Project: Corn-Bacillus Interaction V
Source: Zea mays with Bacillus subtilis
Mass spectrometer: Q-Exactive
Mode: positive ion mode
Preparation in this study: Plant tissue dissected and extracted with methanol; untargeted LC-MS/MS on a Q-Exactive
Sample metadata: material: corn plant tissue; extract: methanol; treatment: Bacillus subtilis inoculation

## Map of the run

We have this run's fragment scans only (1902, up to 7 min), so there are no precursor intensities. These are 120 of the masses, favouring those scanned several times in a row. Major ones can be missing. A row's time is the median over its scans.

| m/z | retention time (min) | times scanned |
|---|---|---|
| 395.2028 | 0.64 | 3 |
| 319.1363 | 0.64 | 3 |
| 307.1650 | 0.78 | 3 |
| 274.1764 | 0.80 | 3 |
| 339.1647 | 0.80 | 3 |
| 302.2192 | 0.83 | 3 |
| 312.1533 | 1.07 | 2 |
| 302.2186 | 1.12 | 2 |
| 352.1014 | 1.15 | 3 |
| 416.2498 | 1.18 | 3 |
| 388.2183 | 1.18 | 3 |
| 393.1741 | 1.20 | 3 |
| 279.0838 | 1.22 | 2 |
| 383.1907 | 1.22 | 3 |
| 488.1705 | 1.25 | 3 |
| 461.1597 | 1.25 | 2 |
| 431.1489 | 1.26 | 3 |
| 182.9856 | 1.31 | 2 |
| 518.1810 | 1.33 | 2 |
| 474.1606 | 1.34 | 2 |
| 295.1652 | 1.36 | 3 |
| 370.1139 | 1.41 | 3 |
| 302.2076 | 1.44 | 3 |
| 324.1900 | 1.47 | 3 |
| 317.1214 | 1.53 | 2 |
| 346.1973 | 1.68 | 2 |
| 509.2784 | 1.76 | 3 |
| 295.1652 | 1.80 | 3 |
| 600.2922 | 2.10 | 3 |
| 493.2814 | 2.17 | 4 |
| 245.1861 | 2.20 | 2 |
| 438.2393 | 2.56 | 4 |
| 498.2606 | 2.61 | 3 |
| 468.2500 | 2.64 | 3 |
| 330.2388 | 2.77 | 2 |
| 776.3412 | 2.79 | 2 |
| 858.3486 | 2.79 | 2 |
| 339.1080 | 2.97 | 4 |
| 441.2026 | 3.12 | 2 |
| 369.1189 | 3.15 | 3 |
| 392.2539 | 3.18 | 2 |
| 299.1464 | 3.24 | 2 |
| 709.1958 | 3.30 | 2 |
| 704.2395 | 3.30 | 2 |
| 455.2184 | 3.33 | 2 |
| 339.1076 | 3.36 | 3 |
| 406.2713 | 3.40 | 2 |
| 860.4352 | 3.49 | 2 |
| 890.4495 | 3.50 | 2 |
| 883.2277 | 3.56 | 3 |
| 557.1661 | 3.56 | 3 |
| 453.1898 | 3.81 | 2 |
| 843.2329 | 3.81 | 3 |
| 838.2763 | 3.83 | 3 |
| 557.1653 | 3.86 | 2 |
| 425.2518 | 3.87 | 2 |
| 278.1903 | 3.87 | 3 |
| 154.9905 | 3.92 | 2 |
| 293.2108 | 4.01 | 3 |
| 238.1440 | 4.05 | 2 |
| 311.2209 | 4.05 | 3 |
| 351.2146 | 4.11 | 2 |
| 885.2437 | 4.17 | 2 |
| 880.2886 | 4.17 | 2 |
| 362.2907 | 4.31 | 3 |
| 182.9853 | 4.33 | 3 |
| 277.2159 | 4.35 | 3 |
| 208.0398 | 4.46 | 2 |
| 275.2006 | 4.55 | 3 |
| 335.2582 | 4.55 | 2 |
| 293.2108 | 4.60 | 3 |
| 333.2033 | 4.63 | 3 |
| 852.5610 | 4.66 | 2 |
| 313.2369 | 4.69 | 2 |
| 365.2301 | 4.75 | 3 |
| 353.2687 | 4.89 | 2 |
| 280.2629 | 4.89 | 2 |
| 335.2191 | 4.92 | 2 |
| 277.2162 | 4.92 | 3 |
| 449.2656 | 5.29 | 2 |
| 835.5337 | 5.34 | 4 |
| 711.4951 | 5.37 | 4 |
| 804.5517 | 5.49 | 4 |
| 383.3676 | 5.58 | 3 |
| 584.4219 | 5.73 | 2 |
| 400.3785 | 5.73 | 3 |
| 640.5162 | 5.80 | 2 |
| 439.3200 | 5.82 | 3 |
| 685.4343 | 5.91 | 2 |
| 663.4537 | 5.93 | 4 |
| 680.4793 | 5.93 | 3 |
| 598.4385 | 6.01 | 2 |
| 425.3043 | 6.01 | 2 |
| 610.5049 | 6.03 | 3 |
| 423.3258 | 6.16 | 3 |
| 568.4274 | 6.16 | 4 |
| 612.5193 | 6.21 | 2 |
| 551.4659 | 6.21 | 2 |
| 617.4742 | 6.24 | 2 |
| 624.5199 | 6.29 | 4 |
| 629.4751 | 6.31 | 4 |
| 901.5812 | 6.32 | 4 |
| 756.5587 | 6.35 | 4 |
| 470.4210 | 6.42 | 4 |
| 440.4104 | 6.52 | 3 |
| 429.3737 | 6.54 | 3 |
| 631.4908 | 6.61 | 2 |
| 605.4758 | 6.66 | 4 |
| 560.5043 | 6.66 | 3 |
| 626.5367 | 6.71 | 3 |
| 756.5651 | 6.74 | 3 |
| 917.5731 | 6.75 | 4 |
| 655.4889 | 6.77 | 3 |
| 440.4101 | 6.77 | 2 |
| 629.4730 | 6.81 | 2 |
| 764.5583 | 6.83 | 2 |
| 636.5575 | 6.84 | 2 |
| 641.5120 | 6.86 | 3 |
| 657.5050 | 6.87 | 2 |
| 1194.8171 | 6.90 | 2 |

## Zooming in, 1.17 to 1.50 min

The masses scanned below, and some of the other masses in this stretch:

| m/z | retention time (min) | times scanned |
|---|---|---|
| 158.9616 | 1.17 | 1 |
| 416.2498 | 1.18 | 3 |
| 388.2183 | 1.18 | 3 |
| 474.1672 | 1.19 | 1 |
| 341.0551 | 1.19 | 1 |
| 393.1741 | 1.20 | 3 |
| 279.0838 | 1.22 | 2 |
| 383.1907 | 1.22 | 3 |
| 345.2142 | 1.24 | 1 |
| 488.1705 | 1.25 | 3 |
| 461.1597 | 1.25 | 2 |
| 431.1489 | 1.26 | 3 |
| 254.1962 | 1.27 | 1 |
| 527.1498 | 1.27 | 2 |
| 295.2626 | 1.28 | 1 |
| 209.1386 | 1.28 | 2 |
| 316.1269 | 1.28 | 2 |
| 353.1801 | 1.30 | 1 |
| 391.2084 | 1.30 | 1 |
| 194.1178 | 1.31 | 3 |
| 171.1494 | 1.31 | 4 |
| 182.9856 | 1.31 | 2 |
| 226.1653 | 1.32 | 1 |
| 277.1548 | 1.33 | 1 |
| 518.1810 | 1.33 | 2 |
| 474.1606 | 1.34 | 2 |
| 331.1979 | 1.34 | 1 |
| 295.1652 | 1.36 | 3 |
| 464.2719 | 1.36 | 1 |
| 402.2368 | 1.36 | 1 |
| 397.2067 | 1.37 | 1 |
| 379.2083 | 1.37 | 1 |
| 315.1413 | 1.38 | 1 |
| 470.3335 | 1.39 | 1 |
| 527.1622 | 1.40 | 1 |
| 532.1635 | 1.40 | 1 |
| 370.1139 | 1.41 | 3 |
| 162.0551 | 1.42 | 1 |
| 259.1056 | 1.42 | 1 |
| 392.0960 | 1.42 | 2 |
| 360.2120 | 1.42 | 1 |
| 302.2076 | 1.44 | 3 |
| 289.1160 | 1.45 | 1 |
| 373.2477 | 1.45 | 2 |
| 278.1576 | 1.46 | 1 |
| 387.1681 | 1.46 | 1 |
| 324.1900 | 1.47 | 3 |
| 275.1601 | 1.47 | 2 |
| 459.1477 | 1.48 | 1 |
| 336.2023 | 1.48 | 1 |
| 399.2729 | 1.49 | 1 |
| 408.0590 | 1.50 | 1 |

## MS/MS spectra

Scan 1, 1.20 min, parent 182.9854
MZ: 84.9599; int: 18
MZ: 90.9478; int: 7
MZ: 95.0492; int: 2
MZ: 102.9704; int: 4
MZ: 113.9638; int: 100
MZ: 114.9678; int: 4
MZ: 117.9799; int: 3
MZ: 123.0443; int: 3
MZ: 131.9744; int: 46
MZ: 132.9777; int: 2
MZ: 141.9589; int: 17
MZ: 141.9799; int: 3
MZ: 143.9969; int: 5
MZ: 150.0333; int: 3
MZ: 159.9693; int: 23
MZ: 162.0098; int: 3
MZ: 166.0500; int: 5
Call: Reads as inorganic or metal-containing ion. Estimated probability 0.80.

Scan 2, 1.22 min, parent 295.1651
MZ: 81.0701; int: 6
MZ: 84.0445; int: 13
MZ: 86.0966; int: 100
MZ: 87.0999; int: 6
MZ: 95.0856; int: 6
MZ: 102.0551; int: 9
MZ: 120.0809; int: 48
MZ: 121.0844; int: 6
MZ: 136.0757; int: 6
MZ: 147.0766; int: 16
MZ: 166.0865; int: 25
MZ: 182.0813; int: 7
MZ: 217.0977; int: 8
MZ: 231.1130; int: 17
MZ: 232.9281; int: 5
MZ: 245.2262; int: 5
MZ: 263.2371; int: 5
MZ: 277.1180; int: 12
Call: [M+H]+ of C15H22N2O4; a weak lead is H-Leu-Tyr-OH, CC(C)CC(N)C(=O)NC(Cc1ccc(O)cc1)C(=O)O or something close to it. Estimated probability 0.53.
Annotated peaks:
- 231.1130 C13H15N2O2+
- 217.0977 C12H13N2O2+
- 182.0813 C9H12NO3+ loss of C6H11NO
- 166.0865 C9H12NO2+ loss of C6H11NO2
- 147.0766 C5H11N2O3+ loss of C10H12O
- 136.0757 C8H10NO+ loss of C7H13NO3
- 120.0809 C8H10N+ loss of C7H13NO4
- 102.0551 C4H8NO2+ loss of C11H15NO2
- 95.0856 C7H11+
- 86.0966 C5H12N+
- 84.0445 C4H6NO+
- 81.0701 C6H9+

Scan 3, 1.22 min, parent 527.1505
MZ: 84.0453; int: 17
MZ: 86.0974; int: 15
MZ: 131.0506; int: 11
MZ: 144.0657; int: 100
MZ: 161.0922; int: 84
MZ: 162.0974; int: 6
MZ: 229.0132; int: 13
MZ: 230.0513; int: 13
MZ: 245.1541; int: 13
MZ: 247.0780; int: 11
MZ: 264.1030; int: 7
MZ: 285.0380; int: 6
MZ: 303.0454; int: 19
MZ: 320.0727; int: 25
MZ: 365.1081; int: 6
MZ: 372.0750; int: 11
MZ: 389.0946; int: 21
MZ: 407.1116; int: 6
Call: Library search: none. Formula: undetermined. Small ions: 161.0922 C6H13N2O3+, 144.0657 C6H10NO3+, 86.0974 C5H12N+, 84.0453 C4H6NO+.

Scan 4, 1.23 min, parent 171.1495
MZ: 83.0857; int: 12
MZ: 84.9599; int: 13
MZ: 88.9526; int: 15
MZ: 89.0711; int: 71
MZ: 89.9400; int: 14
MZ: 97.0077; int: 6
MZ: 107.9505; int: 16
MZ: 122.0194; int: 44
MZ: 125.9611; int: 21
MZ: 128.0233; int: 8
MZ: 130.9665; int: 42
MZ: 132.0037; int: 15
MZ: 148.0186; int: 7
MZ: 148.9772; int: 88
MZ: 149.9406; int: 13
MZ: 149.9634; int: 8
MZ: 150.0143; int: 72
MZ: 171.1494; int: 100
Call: Best ion formula, uncertain: C9H19N2O+. A better scan would help confirm this. Some main peaks are unassigned, so the spectrum may be mixed.

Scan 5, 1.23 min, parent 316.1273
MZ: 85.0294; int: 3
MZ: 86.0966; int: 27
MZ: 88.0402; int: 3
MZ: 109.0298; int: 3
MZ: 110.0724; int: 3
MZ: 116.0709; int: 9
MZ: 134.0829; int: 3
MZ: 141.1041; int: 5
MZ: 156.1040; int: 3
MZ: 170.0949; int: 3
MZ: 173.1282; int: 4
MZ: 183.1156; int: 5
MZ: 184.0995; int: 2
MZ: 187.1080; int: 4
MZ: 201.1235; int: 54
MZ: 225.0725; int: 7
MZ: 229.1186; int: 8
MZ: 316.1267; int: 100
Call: [M+Na]+ of C14H19N3O4; a weak lead is Phe-Gln, NC(=O)CCC(NC(=O)C(N)Cc1ccccc1)C(=O)O or something close to it. Another ion of the same compound would help confirm this. Estimated probability 0.52.
Annotated peaks:
- 316.1267 C14H19N3NaO4+ (precursor)
- 229.1186 C10H17N2O4+ loss of C4H2NNa
- 201.1235 C9H17N2O3+ loss of C5H2NNaO
- 187.1080 C8H15N2O3+ loss of C6H4NNaO
- 173.1282 C8H17N2O2+ loss of C6H2NNaO2
- 170.0949 C10H13NNa+ loss of C4H6N2O4
- 116.0709 C5H10NO2+
- 88.0402 C3H6NO2+
- 86.0966 C5H12N+
- 85.0294 C4H5O2+

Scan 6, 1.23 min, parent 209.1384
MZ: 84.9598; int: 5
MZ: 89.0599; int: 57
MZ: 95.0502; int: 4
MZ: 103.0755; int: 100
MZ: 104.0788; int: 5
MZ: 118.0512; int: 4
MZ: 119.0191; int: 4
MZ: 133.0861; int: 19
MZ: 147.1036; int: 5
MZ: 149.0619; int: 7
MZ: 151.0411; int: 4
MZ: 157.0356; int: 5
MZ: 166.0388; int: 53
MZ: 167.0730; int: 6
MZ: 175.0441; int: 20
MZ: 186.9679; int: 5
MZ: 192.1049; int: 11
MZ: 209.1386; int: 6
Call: [M+H]+ of C9H20O5; best candidate, uncertain: COCCOCCOCCOCCO. Estimated probability 0.51.
Candidates for C9H20O5 [M+H]+, with the chance of each:
- COCCOCCOCCOCCO, p=51%
- other, p=49%
Annotated peaks:
- 209.1386 C9H21O5+ (precursor)
- 133.0861 C6H13O3+ loss of C3H8O2
- 103.0755 C5H11O2+ loss of C4H10O3
- 95.0502 C6H7O+
- 89.0599 C4H9O2+ loss of C5H12O3

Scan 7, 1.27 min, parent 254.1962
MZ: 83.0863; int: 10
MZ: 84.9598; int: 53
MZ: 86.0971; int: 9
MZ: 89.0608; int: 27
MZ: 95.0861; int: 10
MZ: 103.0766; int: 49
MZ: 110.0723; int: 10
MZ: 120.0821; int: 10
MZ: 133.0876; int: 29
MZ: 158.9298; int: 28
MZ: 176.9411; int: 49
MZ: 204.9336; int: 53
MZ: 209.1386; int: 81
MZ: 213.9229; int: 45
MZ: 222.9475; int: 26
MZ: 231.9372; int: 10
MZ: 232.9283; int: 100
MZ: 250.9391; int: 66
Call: Best ion formula, uncertain: C11H28NO5+. A better scan would help confirm this. Some main peaks are unassigned, so the spectrum may be mixed.

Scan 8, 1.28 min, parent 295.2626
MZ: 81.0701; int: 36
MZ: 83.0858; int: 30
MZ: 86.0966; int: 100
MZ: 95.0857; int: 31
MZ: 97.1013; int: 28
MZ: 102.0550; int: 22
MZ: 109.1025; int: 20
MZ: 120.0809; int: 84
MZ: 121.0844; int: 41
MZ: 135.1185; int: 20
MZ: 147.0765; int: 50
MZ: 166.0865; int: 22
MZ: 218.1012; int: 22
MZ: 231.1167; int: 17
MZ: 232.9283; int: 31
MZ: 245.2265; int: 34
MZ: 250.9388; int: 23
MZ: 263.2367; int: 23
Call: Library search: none. Formula: undetermined. Losses from the precursor: CH4O to 263.2367. Small ions: 97.1013 C7H13+, 95.0857 C7H11+, 86.0966 C5H12N+, 83.0858 C6H11+, 81.0701 C6H9+.

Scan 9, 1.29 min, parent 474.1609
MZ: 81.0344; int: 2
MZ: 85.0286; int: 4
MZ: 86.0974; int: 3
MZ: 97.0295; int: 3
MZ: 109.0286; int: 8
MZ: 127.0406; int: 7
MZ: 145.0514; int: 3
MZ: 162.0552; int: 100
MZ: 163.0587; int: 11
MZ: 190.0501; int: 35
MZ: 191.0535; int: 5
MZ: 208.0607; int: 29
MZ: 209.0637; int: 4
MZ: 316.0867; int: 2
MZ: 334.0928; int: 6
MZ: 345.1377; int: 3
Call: Best ion formula, uncertain: C20H28NO12+. Estimated probability 0.66.
Annotated peaks:
- 208.0607 C10H10NO4+
- 190.0501 C10H8NO3+
- 162.0552 C9H8NO2+
- 109.0286 C6H5O2+

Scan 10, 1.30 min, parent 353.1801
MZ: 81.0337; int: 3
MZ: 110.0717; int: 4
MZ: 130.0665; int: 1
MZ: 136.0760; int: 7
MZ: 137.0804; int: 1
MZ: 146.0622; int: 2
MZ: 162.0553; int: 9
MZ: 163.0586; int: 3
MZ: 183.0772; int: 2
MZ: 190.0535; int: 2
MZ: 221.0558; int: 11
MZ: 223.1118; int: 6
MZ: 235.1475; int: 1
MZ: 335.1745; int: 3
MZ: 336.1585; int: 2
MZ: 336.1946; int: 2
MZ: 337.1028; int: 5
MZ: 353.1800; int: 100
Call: Likely formula C14H26N4O5 ([M+Na]+, ion C14H26N4NaO5+). Another ion of the same compound would help confirm this. Estimated probability 0.88.
Annotated peaks:
- 353.1800 C14H26N4NaO5+ (precursor)
- 162.0553 C9H8NO2+
- 136.0760 C8H10NO+
- 110.0717 C5H8N3+
- 81.0337 C5H5O+

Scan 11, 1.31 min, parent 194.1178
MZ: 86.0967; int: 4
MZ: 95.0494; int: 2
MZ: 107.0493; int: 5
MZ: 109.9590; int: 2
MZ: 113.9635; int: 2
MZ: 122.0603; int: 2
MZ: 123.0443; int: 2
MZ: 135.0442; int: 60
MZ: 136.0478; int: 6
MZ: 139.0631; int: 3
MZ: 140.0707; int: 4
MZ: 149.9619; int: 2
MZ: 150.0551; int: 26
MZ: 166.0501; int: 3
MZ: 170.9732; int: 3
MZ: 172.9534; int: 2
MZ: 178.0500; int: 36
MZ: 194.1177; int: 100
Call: Ion formula C11H16NO2+; adduct and structure open. Estimated probability 0.98.
Annotated peaks:
- 194.1177 C11H16NO2+ (precursor)
- 150.0551 C8H8NO2+ loss of C3H8
- 140.0707 C7H10NO2+ loss of C4H6
- 135.0442 C8H7O2+ loss of C3H9N
- 107.0493 C7H7O+ loss of C4H9NO
- 86.0967 C5H12N+ loss of C6H4O2

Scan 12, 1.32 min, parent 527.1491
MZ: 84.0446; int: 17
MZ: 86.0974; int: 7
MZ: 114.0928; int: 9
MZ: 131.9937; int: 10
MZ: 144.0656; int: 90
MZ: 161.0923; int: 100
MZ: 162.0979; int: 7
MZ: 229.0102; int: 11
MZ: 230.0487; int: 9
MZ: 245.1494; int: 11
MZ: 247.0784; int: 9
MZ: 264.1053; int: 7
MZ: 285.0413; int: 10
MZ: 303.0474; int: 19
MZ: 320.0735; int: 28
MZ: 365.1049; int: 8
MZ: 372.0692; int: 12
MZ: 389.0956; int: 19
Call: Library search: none. Ranked ion formulas (unconfirmed): C22H27N2O13+ 0.09. Small ions: 144.0656 C6H10NO3+, 86.0974 C5H12N+, 84.0446 C4H6NO+.

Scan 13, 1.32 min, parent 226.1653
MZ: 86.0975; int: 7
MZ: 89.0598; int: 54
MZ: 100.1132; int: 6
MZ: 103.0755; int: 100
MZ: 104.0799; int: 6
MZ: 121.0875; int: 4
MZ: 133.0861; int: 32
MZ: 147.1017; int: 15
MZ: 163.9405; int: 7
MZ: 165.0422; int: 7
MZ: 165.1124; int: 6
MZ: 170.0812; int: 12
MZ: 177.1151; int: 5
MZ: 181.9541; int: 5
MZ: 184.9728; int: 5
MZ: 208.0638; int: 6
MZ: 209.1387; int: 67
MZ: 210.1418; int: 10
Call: Appears at about the same time as scan 6, and together they fit one molecule, C9H20O5, as [M+H]+ there and [M+NH4]+ here. [M+NH4]+ of C9H20O5, probably COCCOCCOCCOCCO. Estimated probability 0.80. Class: Organooxygen compounds.
Candidates for C9H20O5 [M+NH4]+, with the chance of each:
- COCCOCCOCCOCCO, p=80%
- other, p=20%
Annotated peaks:
- 209.1387 C9H21O5+ loss of NH3
- 165.1124 C7H17O4+ loss of C2H7NO
- 147.1017 C7H15O3+ (*CCOCCOCCOC)
- 133.0861 C6H13O3+
- 103.0755 C5H11O2+ (*CCOCCOC)
- 89.0598 C4H9O2+

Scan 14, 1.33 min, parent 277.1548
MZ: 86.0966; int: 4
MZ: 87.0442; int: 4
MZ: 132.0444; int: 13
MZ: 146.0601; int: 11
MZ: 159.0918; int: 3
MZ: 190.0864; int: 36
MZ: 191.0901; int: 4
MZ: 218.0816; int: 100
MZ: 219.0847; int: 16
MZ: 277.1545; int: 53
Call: Likely formula C15H21N2O3 ([M]+, ion C15H21N2O3+). Estimated probability 0.70.
Candidates for C15H21N2O3 [M]+, with the chance of each:
- C[N+](C)(C)CCOC(=O)CC1C(=O)Nc2ccccc21 (in silico), p=13%
- other, p=87%
Annotated peaks:
- 277.1545 C15H21N2O3+ (precursor)
- 218.0816 C12H12NO3+ loss of C3H9N
- 190.0864 C11H12NO2+ loss of C4H9NO
- 146.0601 C9H8NO+ loss of C6H13NO2
- 132.0444 C8H6NO+ loss of C7H15NO2

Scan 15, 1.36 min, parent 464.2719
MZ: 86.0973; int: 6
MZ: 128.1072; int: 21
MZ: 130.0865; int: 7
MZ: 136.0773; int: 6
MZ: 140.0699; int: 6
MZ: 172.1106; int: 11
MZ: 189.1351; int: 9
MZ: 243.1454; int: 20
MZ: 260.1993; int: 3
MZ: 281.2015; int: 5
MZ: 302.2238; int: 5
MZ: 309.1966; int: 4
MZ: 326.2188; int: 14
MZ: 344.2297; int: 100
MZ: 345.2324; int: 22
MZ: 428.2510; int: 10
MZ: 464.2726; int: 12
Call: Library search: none. Formula: undetermined. Small ions: 130.0865 C6H12NO2+, 128.1072 C7H14NO+, 86.0973 C5H12N+.

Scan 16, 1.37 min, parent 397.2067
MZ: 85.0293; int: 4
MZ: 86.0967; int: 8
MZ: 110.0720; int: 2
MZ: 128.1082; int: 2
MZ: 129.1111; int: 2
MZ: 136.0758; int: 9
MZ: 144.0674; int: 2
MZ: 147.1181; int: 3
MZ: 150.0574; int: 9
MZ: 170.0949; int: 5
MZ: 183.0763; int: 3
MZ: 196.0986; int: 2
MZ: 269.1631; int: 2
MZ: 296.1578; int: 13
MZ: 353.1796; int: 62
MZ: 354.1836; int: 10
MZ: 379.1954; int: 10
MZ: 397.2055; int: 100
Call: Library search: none. Formula: undetermined. Losses from the precursor: H2O to 379.1954. Small ions: 86.0967 C5H12N+, 85.0293 C4H5O2+.

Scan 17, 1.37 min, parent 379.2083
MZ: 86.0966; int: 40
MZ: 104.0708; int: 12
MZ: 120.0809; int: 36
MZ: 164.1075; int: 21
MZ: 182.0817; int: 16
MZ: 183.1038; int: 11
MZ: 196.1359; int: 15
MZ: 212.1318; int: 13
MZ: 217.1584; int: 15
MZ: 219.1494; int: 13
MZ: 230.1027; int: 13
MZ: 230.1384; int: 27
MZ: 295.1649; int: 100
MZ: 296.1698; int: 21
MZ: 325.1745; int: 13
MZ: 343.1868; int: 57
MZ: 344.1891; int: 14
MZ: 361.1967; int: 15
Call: Best ion formula, uncertain: C16H31N2O8+. Estimated probability 0.70.
Annotated peaks:
- 361.1967 C16H29N2O7+ loss of H2O
- 343.1868 C16H27N2O6+ loss of 2 H2O
- 325.1745 C16H25N2O5+ loss of 3 H2O
- 295.1649 C15H23N2O4+
- 230.1384 C11H20NO4+ loss of C5H11NO4
- 230.1027 C10H16NO5+ loss of C6H15NO3
- 219.1494 C13H19N2O+
- 217.1584 C15H21O+
- 212.1318 C14H16N2+•
- 183.1038 C13H13N+•
- 182.0817 C9H12NO3+
- 164.1075 C10H14NO+
- 120.0809 C8H10N+
- 104.0708 C4H10NO2+
- 86.0966 C5H12N+

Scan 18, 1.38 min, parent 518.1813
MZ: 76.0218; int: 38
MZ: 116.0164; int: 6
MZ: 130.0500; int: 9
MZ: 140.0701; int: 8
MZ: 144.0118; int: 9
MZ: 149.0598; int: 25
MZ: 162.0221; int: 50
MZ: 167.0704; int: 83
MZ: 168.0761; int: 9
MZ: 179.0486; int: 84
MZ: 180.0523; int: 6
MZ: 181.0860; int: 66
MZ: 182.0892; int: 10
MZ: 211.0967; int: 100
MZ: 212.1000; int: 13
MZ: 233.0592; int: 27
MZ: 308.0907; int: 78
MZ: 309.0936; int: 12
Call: Likely formula C21H31N3O10S ([M+H]+, ion C21H32N3O10S+). Estimated probability 0.88.
Candidates for C21H31N3O10S [M+H]+, with the chance of each:
- COc1cc(C(CCO)SCC(NC(=O)CCC(N)C(=O)O)C(=O)NCC(=O)O)cc(OC)c1O (in silico), p=22%
- other, p=78%
Annotated peaks:
- 211.0967 C11H15O4+
- 181.0860 C10H13O3+
- 167.0704 C9H11O3+
- 162.0221 C5H8NO3S+
- 149.0598 C9H9O2+
- 144.0118 C5H6NO2S+
- 140.0701 C7H10NO2+
- 130.0500 C5H8NO3+
- 116.0164 C4H6NOS+
- 76.0218 C2H6NS+

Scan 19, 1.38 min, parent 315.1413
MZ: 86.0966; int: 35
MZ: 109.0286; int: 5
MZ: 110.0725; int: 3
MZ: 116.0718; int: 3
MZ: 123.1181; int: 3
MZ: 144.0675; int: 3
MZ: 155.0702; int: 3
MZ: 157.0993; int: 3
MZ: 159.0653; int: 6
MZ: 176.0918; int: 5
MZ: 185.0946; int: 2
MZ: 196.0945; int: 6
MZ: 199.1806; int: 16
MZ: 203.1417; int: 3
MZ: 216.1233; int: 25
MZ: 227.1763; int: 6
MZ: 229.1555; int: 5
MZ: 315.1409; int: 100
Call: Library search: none. Formula: undetermined. Small ions: 86.0966 C5H12N+.

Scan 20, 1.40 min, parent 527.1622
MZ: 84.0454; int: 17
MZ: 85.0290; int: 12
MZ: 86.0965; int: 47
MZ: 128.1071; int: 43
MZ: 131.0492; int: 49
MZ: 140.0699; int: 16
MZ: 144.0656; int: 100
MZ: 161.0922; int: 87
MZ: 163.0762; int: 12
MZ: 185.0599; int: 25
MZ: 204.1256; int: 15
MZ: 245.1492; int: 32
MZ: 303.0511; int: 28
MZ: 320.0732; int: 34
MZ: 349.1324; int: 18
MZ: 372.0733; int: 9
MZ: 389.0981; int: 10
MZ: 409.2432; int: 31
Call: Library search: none. Ranked ion formulas (unconfirmed): C21H27N4O12+ 0.09. Small ions: 161.0922 C6H13N2O3+, 144.0656 C6H10NO3+, 86.0965 C5H12N+, 85.0290 C4H5O2+, 84.0454 C4H6NO+.

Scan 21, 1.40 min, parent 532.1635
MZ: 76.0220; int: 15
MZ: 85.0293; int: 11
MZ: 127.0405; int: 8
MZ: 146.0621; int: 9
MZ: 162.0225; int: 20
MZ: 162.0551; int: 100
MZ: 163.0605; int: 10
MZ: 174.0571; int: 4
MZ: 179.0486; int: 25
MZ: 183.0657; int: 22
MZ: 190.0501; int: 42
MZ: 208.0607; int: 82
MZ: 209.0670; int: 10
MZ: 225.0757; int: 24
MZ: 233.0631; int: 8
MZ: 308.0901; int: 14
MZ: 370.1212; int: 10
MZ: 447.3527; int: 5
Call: Likely formula C22H29NO14 ([M+H]+, ion C22H30NO14+). Estimated probability 0.78.
Annotated peaks:
- 308.0901 C15H16O7+•
- 225.0757 C11H13O5+
- 208.0607 C10H10NO4+
- 190.0501 C10H8NO3+
- 183.0657 C9H11O4+
- 179.0486 C13H7O+
- 162.0551 C9H8NO2+
- 85.0293 C4H5O2+

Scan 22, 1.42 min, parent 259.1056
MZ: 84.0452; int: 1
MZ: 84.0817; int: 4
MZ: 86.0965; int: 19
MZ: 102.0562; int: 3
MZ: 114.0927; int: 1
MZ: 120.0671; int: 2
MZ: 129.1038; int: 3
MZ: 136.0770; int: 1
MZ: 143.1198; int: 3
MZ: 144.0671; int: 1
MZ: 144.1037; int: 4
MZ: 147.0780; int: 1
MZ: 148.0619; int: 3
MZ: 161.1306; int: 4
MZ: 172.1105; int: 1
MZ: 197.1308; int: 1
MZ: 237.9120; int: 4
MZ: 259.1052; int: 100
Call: Ion formula C12H16N2NaO3+; adduct and structure open. Another ion of the same compound would help confirm this.

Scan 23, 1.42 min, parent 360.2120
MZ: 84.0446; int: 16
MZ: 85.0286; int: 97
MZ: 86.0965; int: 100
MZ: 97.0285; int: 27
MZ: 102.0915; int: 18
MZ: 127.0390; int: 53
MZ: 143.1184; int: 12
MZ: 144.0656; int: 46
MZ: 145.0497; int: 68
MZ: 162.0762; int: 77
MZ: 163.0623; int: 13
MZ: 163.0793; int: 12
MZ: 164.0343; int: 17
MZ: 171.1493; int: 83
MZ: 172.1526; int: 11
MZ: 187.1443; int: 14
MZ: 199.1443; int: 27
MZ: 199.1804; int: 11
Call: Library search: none. Ranked ion formulas (unconfirmed): C16H30N3O6+ 0.20. Small ions: 144.0656 C6H10NO3+, 143.1184 C7H15N2O+, 86.0965 C5H12N+, 85.0286 C4H5O2+, 84.0446 C4H6NO+.

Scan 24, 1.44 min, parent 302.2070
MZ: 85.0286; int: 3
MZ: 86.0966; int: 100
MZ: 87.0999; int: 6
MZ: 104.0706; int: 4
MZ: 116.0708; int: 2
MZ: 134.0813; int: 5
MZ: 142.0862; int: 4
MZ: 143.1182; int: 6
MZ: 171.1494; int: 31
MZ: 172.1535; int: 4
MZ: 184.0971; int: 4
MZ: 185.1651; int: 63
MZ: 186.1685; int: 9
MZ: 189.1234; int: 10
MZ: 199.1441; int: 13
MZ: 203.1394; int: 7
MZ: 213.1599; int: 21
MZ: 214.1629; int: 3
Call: Likely formula C14H27N3O4 ([M+H]+, ion C14H28N3O4+). Estimated probability 0.95.
Annotated peaks:
- 213.1599 C11H21N2O2+ loss of C3H7NO2
- 203.1394 C9H19N2O3+ loss of C5H9NO
- 199.1441 C10H19N2O2+ loss of C4H9NO2
- 189.1234 C8H17N2O3+ loss of C6H11NO
- 185.1651 C10H21N2O+ loss of C4H7NO3
- 171.1494 C9H19N2O+ loss of C5H9NO3
- 143.1182 C7H15N2O+ loss of C7H13NO3
- 134.0813 C5H12NO3+ loss of C9H16N2O
- 86.0966 C5H12N+

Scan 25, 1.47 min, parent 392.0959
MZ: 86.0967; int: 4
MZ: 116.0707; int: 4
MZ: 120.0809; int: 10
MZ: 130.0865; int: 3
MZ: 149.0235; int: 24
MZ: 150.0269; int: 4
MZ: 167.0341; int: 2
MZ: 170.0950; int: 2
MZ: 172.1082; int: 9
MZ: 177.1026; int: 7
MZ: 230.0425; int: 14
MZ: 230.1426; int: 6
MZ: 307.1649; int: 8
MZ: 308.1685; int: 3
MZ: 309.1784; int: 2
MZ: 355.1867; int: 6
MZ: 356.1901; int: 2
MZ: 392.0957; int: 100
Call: Likely formula C16H19NO9 ([M+Na]+, ion C16H19NNaO9+). Another ion of the same compound would help confirm this. Estimated probability 0.91.
Annotated peaks:
- 392.0957 C16H19NNaO9+ (precursor)
- 230.0425 C10H9NNaO4+ loss of C6H10O5
- 170.0950 C10H13NNa+
- 167.0341 C8H7O4+
- 149.0235 C8H5O3+
- 130.0865 C6H12NO2+
- 120.0809 C8H10N+
- 116.0707 C5H10NO2+
- 86.0967 C5H12N+

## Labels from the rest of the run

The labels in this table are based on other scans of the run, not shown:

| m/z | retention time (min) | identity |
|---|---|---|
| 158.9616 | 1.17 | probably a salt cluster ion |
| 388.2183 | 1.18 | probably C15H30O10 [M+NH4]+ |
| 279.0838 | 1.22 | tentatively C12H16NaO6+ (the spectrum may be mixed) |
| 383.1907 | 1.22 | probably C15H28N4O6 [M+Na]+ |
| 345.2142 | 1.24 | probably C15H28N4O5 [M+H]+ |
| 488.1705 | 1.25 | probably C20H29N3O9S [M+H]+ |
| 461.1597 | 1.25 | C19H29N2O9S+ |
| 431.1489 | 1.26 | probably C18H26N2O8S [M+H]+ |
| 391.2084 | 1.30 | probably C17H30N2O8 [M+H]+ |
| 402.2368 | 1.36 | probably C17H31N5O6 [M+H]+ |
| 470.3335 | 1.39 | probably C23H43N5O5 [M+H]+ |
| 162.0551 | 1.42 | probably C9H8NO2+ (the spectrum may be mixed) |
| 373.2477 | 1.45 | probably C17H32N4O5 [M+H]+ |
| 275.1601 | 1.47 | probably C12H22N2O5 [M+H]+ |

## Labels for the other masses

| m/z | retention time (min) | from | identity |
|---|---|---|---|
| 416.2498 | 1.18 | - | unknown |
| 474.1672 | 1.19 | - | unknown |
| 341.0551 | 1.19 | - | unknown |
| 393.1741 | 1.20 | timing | probably [M+Na]+ of the molecule that gives 388.2183 (C15H30O10) |
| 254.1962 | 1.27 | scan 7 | tentatively C11H28NO5+ (the spectrum may be mixed) |
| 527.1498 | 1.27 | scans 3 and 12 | unknown |
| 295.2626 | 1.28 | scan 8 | unknown |
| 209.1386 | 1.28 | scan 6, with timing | probably [M+H]+ of the molecule that gives 226.1653 (likely COCCOCCOCCOCCO), usually a lab contaminant |
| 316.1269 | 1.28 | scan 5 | tentatively Phe-Gln or an isomer, C14H19N3O4 [M+Na]+ |
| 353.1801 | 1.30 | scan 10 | probably C14H26N4O5 [M+Na]+ |
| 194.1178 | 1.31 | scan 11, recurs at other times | C11H16NO2+ (perhaps background, or a peak's tail) |
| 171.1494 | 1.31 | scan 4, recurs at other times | tentatively C9H19N2O+ (the spectrum may be mixed) (perhaps background, or a peak's tail) |
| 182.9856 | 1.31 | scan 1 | probably an inorganic or metal-containing ion |
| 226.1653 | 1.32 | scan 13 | likely COCCOCCOCCOCCO, C9H20O5 [M+NH4]+, usually a lab contaminant |
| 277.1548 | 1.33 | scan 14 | probably C15H21N2O3 [M]+ |
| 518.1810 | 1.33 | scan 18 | probably C21H31N3O10S [M+H]+ |
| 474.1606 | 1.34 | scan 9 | tentatively C20H28NO12+ |
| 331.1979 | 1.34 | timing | probably [M+H]+ of the molecule that gives 353.1801 (C14H26N4O5) |
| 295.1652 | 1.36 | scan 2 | tentatively H-Leu-Tyr-OH or an isomer, C15H22N2O4 [M+H]+ |
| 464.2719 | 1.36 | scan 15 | unknown |
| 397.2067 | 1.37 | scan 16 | unknown |
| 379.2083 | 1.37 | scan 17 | tentatively C16H31N2O8+ |
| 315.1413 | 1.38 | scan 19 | unknown |
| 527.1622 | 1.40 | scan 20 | unknown |
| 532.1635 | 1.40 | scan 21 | probably C22H29NO14 [M+H]+ |
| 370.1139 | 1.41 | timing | probably [M+H]+ of the molecule that gives 392.0960 (C16H19NO9) |
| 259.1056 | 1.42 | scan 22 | probably C12H16N2NaO3+ |
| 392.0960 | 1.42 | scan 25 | probably C16H19NO9 [M+Na]+ |
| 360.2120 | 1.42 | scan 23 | unknown |
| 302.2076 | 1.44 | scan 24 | probably C14H27N3O4 [M+H]+ |
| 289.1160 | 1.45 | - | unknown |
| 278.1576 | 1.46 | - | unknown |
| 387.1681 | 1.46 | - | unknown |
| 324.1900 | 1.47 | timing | probably [M+Na]+ of the molecule that gives 302.2076 (C14H27N3O4) |
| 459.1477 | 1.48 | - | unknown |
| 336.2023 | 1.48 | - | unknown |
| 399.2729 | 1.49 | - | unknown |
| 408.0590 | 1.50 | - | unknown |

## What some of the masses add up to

- At 1.18 min, 2 masses probably come from one molecule, C15H30O10: 388.2183 [M+NH4]+ and 393.1741 [M+Na]+.
- At 1.30 min, 2 masses probably come from one molecule, C14H26N4O5: 353.1801 [M+Na]+ and 331.1979 [M+H]+.
- At 1.32 min, 2 masses probably come from one molecule, likely COCCOCCOCCOCCO (C9H20O5), usually a lab contaminant: 226.1653 [M+NH4]+ and 209.1386 [M+H]+.
- At 1.42 min, 2 masses probably come from one molecule, C16H19NO9: 392.0960 [M+Na]+ and 370.1139 [M+H]+.
- At 1.44 min, 2 masses probably come from one molecule, C14H27N3O4: 302.2076 [M+H]+ and 324.1900 [M+Na]+.